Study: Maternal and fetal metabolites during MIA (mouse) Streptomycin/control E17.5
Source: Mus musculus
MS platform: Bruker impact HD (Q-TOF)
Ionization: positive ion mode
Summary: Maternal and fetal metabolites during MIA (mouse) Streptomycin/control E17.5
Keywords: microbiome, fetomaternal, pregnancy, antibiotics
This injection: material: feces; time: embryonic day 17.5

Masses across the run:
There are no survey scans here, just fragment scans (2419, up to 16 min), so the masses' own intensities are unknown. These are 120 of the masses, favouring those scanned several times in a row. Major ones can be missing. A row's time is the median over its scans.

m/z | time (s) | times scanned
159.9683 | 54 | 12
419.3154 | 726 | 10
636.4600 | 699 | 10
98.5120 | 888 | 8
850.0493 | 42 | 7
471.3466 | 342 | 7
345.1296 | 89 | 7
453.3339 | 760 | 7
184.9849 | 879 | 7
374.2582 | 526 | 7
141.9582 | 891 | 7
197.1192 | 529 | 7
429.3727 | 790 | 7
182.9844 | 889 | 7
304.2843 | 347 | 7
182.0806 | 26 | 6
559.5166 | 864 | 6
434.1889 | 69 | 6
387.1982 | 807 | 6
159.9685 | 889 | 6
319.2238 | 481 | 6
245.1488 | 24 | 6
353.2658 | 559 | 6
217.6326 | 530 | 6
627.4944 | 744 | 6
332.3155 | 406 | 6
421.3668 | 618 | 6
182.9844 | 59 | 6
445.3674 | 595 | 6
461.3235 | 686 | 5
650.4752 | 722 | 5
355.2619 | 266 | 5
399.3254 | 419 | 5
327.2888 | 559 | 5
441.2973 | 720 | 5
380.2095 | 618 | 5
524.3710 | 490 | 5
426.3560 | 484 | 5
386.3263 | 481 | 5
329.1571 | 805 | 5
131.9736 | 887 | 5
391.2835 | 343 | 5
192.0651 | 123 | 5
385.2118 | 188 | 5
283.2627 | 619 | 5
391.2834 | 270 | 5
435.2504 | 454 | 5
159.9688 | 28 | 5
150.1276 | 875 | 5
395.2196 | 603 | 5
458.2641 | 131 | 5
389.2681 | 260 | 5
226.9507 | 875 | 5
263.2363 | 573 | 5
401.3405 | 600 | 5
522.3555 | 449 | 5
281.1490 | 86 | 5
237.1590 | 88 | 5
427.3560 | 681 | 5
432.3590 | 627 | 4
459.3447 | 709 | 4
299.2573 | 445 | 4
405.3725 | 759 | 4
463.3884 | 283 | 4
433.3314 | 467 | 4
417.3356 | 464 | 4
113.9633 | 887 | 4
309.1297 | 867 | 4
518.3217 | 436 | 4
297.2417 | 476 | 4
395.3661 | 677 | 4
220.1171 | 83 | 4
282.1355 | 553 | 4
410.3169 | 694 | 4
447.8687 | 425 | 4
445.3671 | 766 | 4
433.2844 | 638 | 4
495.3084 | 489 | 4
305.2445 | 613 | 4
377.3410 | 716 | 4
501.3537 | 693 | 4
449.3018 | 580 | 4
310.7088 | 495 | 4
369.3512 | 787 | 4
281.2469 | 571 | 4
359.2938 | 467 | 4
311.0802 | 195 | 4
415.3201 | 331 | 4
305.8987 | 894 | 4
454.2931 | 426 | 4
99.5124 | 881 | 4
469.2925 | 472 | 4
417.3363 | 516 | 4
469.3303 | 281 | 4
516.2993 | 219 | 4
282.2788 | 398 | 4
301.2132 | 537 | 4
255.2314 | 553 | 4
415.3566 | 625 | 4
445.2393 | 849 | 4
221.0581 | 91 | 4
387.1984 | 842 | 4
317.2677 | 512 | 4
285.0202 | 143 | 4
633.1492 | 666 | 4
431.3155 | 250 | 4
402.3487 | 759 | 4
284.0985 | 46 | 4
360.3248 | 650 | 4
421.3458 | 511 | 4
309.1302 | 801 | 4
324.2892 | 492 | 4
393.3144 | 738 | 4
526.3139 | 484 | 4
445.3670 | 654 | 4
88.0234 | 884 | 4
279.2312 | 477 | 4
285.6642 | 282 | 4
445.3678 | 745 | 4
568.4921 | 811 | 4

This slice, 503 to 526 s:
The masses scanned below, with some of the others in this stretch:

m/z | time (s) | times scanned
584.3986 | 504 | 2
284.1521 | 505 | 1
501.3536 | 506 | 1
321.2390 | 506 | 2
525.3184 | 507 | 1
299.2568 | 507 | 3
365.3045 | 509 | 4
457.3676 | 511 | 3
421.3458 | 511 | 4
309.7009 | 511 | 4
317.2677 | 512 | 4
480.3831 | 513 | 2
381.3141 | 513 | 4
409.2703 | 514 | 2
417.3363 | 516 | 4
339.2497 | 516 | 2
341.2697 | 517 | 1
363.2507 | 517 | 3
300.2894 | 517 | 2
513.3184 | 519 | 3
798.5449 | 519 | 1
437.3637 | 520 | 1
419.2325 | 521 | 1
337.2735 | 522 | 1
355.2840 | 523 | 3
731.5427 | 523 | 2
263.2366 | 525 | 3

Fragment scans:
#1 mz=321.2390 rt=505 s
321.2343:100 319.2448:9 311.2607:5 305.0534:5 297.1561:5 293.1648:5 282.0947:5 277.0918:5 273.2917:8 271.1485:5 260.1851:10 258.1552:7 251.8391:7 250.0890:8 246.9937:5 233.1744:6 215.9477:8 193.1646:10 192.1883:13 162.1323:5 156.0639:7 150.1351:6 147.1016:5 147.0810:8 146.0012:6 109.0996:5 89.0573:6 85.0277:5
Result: Small ions: 147.1016 C7H15O3+, 85.0277 C4H5O2+.

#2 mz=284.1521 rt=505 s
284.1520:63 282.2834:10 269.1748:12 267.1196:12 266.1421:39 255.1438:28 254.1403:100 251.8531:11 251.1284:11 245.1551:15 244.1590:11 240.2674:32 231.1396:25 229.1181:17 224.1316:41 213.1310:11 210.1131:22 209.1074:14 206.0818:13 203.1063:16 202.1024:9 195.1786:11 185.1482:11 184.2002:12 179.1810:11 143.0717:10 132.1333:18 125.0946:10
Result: Mass differences fit H2O to 266.1421, CH2O to 254.1403. Candidate ion formulas, none certain: C14H23ClN3O+ 0.51. Top candidate: [M+H]+ of C14H22ClN3O. Assuming C14H23ClN3O+: assigned ions: 266.1421 C14H21ClN3+, 254.1403 C13H21ClN3+.

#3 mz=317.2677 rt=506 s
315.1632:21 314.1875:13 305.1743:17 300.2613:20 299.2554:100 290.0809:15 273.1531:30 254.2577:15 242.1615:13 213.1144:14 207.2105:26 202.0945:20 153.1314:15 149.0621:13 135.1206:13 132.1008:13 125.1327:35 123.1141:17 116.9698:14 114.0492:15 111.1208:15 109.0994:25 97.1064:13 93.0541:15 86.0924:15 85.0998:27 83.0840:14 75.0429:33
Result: Ion C18H37O4+, likely [M+H]+ of C18H36O4; structure open. Much of the strong signal is not assigned to this ion.

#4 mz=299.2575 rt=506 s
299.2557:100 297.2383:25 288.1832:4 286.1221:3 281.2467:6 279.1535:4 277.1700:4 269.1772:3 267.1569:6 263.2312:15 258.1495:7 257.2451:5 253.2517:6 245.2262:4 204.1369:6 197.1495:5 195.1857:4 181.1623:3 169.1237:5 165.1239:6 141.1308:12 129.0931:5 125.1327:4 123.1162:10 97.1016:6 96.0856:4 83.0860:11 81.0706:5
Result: Ion formula C18H35O3+; adduct and structure open.

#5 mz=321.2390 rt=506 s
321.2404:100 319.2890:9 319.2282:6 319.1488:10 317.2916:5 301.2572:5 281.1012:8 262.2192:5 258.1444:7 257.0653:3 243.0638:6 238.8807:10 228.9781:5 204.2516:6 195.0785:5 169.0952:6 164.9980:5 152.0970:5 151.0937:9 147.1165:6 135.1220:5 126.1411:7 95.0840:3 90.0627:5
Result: Ion formula C18H34NaO3+; adduct and structure open. This ion alone may not settle the call.

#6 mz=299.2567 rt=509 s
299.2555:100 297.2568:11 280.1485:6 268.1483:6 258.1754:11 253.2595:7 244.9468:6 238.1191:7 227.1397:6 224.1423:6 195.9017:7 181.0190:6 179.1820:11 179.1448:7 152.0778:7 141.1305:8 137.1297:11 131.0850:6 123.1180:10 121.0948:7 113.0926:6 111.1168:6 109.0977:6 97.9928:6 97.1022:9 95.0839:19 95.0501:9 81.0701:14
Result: Best ion formula, uncertain: C18H35O3+. This scan alone may not settle the call.

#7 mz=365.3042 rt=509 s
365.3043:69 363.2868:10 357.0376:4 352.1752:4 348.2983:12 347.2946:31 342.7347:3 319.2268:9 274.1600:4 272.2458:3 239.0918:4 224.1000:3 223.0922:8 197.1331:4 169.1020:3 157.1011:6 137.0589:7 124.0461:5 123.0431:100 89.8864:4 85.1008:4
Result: Ion C23H41O3+, likely [M+H]+ of C23H40O3; structure open.
Chance of each structure for C23H40O3 [M+H]+:
5-[(2R)-2-hydroxyheptadecyl]benzene-1,3-diol, CCCCCCCCCCCCCCCC(O)Cc1cc(O)cc(O)c1 4%
Hansfordiol A, CC(O)CCCCCCCCCCCCCCCc1cc(O)cc(O)c1 3%
Hansfordiol C, CCC(O)CCCCCCCCCCCCCCc1cc(O)cc(O)c1 3%
none of these 90%
Peak assignments:
m/z 123.0431 C7H7O2+
m/z 137.0589 C8H9O2+
m/z 157.1011 C12H13+
m/z 347.2946 C23H39O2+ loss of H2O
m/z 365.3043 precursor

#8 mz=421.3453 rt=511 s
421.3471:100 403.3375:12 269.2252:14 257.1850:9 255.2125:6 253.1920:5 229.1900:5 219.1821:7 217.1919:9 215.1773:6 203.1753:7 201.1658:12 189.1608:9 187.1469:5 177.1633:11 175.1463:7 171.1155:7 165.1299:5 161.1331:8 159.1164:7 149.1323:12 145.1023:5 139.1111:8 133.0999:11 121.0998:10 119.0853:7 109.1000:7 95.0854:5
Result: Best ion formula, uncertain: C30H45O+.

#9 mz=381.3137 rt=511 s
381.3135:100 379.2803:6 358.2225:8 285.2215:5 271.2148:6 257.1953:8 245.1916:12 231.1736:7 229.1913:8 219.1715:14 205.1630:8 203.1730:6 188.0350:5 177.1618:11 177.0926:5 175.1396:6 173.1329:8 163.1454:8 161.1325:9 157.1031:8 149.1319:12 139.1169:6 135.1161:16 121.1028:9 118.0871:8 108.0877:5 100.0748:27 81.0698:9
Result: Small ions: 161.1325 C12H17+, 149.1319 C11H17+, 135.1161 C10H15+, 81.0698 C6H9+.

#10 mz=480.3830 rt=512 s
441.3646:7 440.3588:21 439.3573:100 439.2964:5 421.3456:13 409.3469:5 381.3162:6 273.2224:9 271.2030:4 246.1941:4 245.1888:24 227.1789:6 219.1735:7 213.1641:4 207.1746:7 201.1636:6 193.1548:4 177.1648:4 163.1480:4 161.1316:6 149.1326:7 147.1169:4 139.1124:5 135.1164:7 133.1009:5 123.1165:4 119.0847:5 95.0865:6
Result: Best ion formula, uncertain: C32H50NO2+. This ion alone may not settle the call.
Peak assignments:
m/z 119.0847 C9H11+
m/z 123.1165 C9H15+
m/z 133.1009 C10H13+
m/z 135.1164 C10H15+
m/z 147.1169 C11H15+
m/z 149.1326 C11H17+
m/z 161.1316 C12H17+
m/z 201.1636 C15H21+
m/z 207.1746 C14H23O+
m/z 213.1641 C16H21+
m/z 219.1735 C15H23O+
m/z 227.1789 C17H23+
m/z 245.1888 C17H25O+
m/z 409.3469 C29H45O+ loss of C3H5NO
m/z 421.3456 C30H45O+ loss of C2H5NO
m/z 439.3573 C30H47O2+ loss of C2H3N

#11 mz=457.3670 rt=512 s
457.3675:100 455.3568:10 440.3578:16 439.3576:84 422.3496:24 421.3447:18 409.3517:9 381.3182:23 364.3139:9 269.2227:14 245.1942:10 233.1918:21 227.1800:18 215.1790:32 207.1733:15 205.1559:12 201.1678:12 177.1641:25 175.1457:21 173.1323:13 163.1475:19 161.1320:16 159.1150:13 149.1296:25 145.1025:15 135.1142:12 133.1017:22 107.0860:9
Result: Ion formula C30H49O3+; adduct and structure open. This scan alone may not settle the call.

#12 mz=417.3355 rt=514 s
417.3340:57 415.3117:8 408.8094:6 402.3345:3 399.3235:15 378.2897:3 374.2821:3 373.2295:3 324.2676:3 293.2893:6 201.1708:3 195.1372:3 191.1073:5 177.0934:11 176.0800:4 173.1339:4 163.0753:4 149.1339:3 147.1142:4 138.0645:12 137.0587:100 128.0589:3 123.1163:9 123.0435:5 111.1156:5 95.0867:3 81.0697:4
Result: Ion C27H45O3+, likely [M+H]+ of C27H44O3; structure open.
Peak assignments:
m/z 81.0697 C6H9+
m/z 111.1156 C8H15+
m/z 123.0435 C7H7O2+
m/z 123.1163 C9H15+
m/z 137.0587 C8H9O2+
m/z 163.0753 C10H11O2+
m/z 399.3235 C27H43O2+ loss of H2O
m/z 417.3340 precursor

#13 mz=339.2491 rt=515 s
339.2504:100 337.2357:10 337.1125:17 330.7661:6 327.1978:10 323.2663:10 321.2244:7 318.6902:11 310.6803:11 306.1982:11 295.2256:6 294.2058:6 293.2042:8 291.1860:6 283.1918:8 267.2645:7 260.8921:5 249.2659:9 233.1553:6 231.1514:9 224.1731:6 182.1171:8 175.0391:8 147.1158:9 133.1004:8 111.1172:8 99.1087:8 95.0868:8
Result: Comes out with scan 3, and the two masses fit one molecule, C18H36O4, as [M+H]+ there and [M+Na]+ here. That would make the ion C18H36NaO4+.

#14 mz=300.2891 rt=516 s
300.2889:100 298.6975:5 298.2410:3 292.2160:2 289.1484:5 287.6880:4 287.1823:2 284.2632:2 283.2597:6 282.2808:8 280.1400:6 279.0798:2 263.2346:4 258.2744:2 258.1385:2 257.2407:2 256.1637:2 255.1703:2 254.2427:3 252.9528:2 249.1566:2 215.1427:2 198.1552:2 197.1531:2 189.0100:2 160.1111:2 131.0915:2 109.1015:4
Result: Ion formula C18H38NO2+; adduct and structure open.

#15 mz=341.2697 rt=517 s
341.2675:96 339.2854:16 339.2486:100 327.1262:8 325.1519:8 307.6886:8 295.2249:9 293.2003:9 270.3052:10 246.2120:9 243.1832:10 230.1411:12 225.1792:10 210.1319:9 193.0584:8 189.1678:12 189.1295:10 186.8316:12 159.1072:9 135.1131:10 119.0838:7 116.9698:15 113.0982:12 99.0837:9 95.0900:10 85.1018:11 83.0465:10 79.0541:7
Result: Small ions: 135.1131 C5H15N2O2+, 79.0541 C6H7+.

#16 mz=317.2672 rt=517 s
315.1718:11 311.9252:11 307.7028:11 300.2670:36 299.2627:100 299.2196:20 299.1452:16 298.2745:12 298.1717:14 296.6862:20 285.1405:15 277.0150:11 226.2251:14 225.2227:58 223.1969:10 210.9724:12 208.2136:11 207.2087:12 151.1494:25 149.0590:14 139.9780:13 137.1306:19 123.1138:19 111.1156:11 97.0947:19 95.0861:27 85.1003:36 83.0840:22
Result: Best ion formula, uncertain: C18H37O4+. Much of the strong signal is not assigned to this ion.

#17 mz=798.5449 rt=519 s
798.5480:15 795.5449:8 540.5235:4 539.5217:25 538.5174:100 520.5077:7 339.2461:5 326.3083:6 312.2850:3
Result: Ion C40H81NO12P+, likely [M+H]+ of C40H80NO12P; structure open. Class: Sphingolipids.
Peak assignments:
m/z 520.5077 C34H66NO2+
m/z 538.5174 C34H68NO3+
m/z 798.5480 precursor

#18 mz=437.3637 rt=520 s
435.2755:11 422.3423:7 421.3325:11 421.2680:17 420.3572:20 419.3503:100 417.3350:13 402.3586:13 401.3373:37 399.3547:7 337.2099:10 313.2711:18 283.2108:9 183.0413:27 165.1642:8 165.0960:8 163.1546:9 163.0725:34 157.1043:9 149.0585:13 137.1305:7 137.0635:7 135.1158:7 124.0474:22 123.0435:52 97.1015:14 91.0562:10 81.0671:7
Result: Small ions: 163.1546 C6H19N4O+, 123.0435 C7H7O2+, 97.1015 C7H13+.

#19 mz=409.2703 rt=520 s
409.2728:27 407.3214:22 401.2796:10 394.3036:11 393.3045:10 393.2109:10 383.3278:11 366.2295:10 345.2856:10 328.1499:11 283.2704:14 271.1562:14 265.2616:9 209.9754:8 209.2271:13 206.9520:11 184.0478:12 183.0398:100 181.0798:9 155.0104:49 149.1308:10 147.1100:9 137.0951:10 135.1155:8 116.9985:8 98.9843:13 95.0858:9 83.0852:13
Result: Small ions: 95.0858 C7H11+, 83.0852 C6H11+.

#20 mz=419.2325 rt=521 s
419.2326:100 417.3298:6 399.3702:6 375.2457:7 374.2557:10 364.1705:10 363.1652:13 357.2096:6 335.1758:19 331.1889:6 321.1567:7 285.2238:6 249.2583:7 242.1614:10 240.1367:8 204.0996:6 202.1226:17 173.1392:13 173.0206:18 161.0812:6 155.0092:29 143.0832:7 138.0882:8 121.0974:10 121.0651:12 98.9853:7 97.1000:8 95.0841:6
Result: Small ions: 173.1392 C7H17N4O+, 121.0974 C4H13N2O2+, 121.0651 C8H9O+.

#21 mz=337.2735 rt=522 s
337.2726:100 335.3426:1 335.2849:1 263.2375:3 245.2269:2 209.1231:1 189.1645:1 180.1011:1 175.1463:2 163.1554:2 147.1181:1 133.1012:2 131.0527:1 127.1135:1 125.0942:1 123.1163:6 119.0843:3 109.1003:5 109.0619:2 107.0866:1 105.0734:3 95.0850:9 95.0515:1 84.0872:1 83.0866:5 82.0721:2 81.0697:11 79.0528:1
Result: Tentatively the lipid MG 18:2 (C21H38O4, [M+H-H2O]+). This scan alone may not settle the call.
Peak assignments:
m/z 81.0697 C6H9+
m/z 95.0850 C7H11+
m/z 109.1003 C8H13+
m/z 119.0843 C9H11+
m/z 123.1163 C9H15+
m/z 133.1012 C10H13+
m/z 337.2726 precursor

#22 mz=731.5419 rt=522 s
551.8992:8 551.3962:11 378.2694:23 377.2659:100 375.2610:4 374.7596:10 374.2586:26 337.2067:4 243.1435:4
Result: Elutes with scan 21, and together they fit one molecule, C21H38O4, as [M+H-H2O]+ there and [2M+Na]+ here. The ion is then C42H76NaO8+.
Peak assignments:
m/z 374.2586 C27H34O+•
m/z 377.2659 C21H38NaO4+

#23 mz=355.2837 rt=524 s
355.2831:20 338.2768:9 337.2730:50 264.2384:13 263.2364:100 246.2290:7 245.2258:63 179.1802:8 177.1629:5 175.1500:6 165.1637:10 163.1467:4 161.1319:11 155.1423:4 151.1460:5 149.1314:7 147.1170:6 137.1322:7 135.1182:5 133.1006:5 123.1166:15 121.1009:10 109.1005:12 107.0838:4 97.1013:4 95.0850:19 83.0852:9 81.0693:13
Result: Comes out with scan 21, and the two masses fit one molecule, C21H38O4, as [M+H-H2O]+ there and [M+H]+ here. MG 18:2, C21H38O4, [M+H]+ (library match). Double-bond position and branching are not determined. Belongs to monoacylglycerol.
Peak assignments:
m/z 81.0693 C6H9+
m/z 83.0852 C6H11+
m/z 95.0850 C7H11+
m/z 97.1013 C7H13+
m/z 109.1005 C8H13+
m/z 121.1009 C9H13+
m/z 123.1166 C9H15+
m/z 133.1006 C10H13+
m/z 137.1322 C10H17+
m/z 147.1170 C11H15+
m/z 149.1314 C11H17+
m/z 155.1423 C10H19O+
m/z 161.1319 C12H17+
m/z 165.1637 C12H21+ loss of C9H18O4
m/z 177.1629 C13H21+ loss of C8H18O4
m/z 245.2258 C18H29+
m/z 263.2364 C18H31O+ loss of C3H8O3
m/z 337.2730 C21H37O3+ loss of H2O
m/z 355.2831 precursor

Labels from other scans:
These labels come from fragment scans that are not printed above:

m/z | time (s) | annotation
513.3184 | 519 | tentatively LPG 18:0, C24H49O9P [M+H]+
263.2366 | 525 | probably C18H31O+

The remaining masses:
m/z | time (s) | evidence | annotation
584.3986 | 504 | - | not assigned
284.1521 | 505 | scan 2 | not assigned
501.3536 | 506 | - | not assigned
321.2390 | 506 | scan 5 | probably C18H34NaO3+
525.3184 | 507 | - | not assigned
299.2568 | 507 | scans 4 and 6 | probably C18H35O3+
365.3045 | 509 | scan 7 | probably C23H40O3 [M+H]+
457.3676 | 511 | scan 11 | probably C30H49O3+
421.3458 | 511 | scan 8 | tentatively C30H45O+
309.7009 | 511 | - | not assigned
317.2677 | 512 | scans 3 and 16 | probably C18H36O4 [M+H]+ (the spectrum may be mixed)
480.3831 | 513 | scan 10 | tentatively C32H50NO2+
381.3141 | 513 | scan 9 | not assigned
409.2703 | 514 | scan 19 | not assigned
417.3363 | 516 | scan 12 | probably C27H44O3 [M+H]+
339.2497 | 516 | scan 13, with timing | probably [M+Na]+ of the molecule that gives 317.2677 (C18H36O4)
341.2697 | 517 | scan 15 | not assigned
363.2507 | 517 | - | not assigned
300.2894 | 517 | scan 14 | probably C18H38NO2+
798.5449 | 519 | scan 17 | probably C40H80NO12P [M+H]+
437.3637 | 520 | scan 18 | not assigned
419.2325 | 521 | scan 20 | not assigned
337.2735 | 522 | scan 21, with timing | probably [M+H-H2O]+ of the molecule that gives 355.2840 (putatively MG 18:2)
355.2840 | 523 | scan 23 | putatively MG 18:2, C21H38O4 [M+H]+
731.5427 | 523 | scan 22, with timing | probably [2M+Na]+ of the molecule that gives 355.2840 (putatively MG 18:2)

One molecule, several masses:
- At 512 s, 2 masses probably come from one molecule, C18H36O4: 317.2677 [M+H]+ and 339.2497 [M+Na]+.
- At 523 s, 3 masses probably come from one molecule, putatively MG 18:2 (C21H38O4): 355.2840 [M+H]+, 337.2735 [M+H-H2O]+ and 731.5427 [2M+Na]+.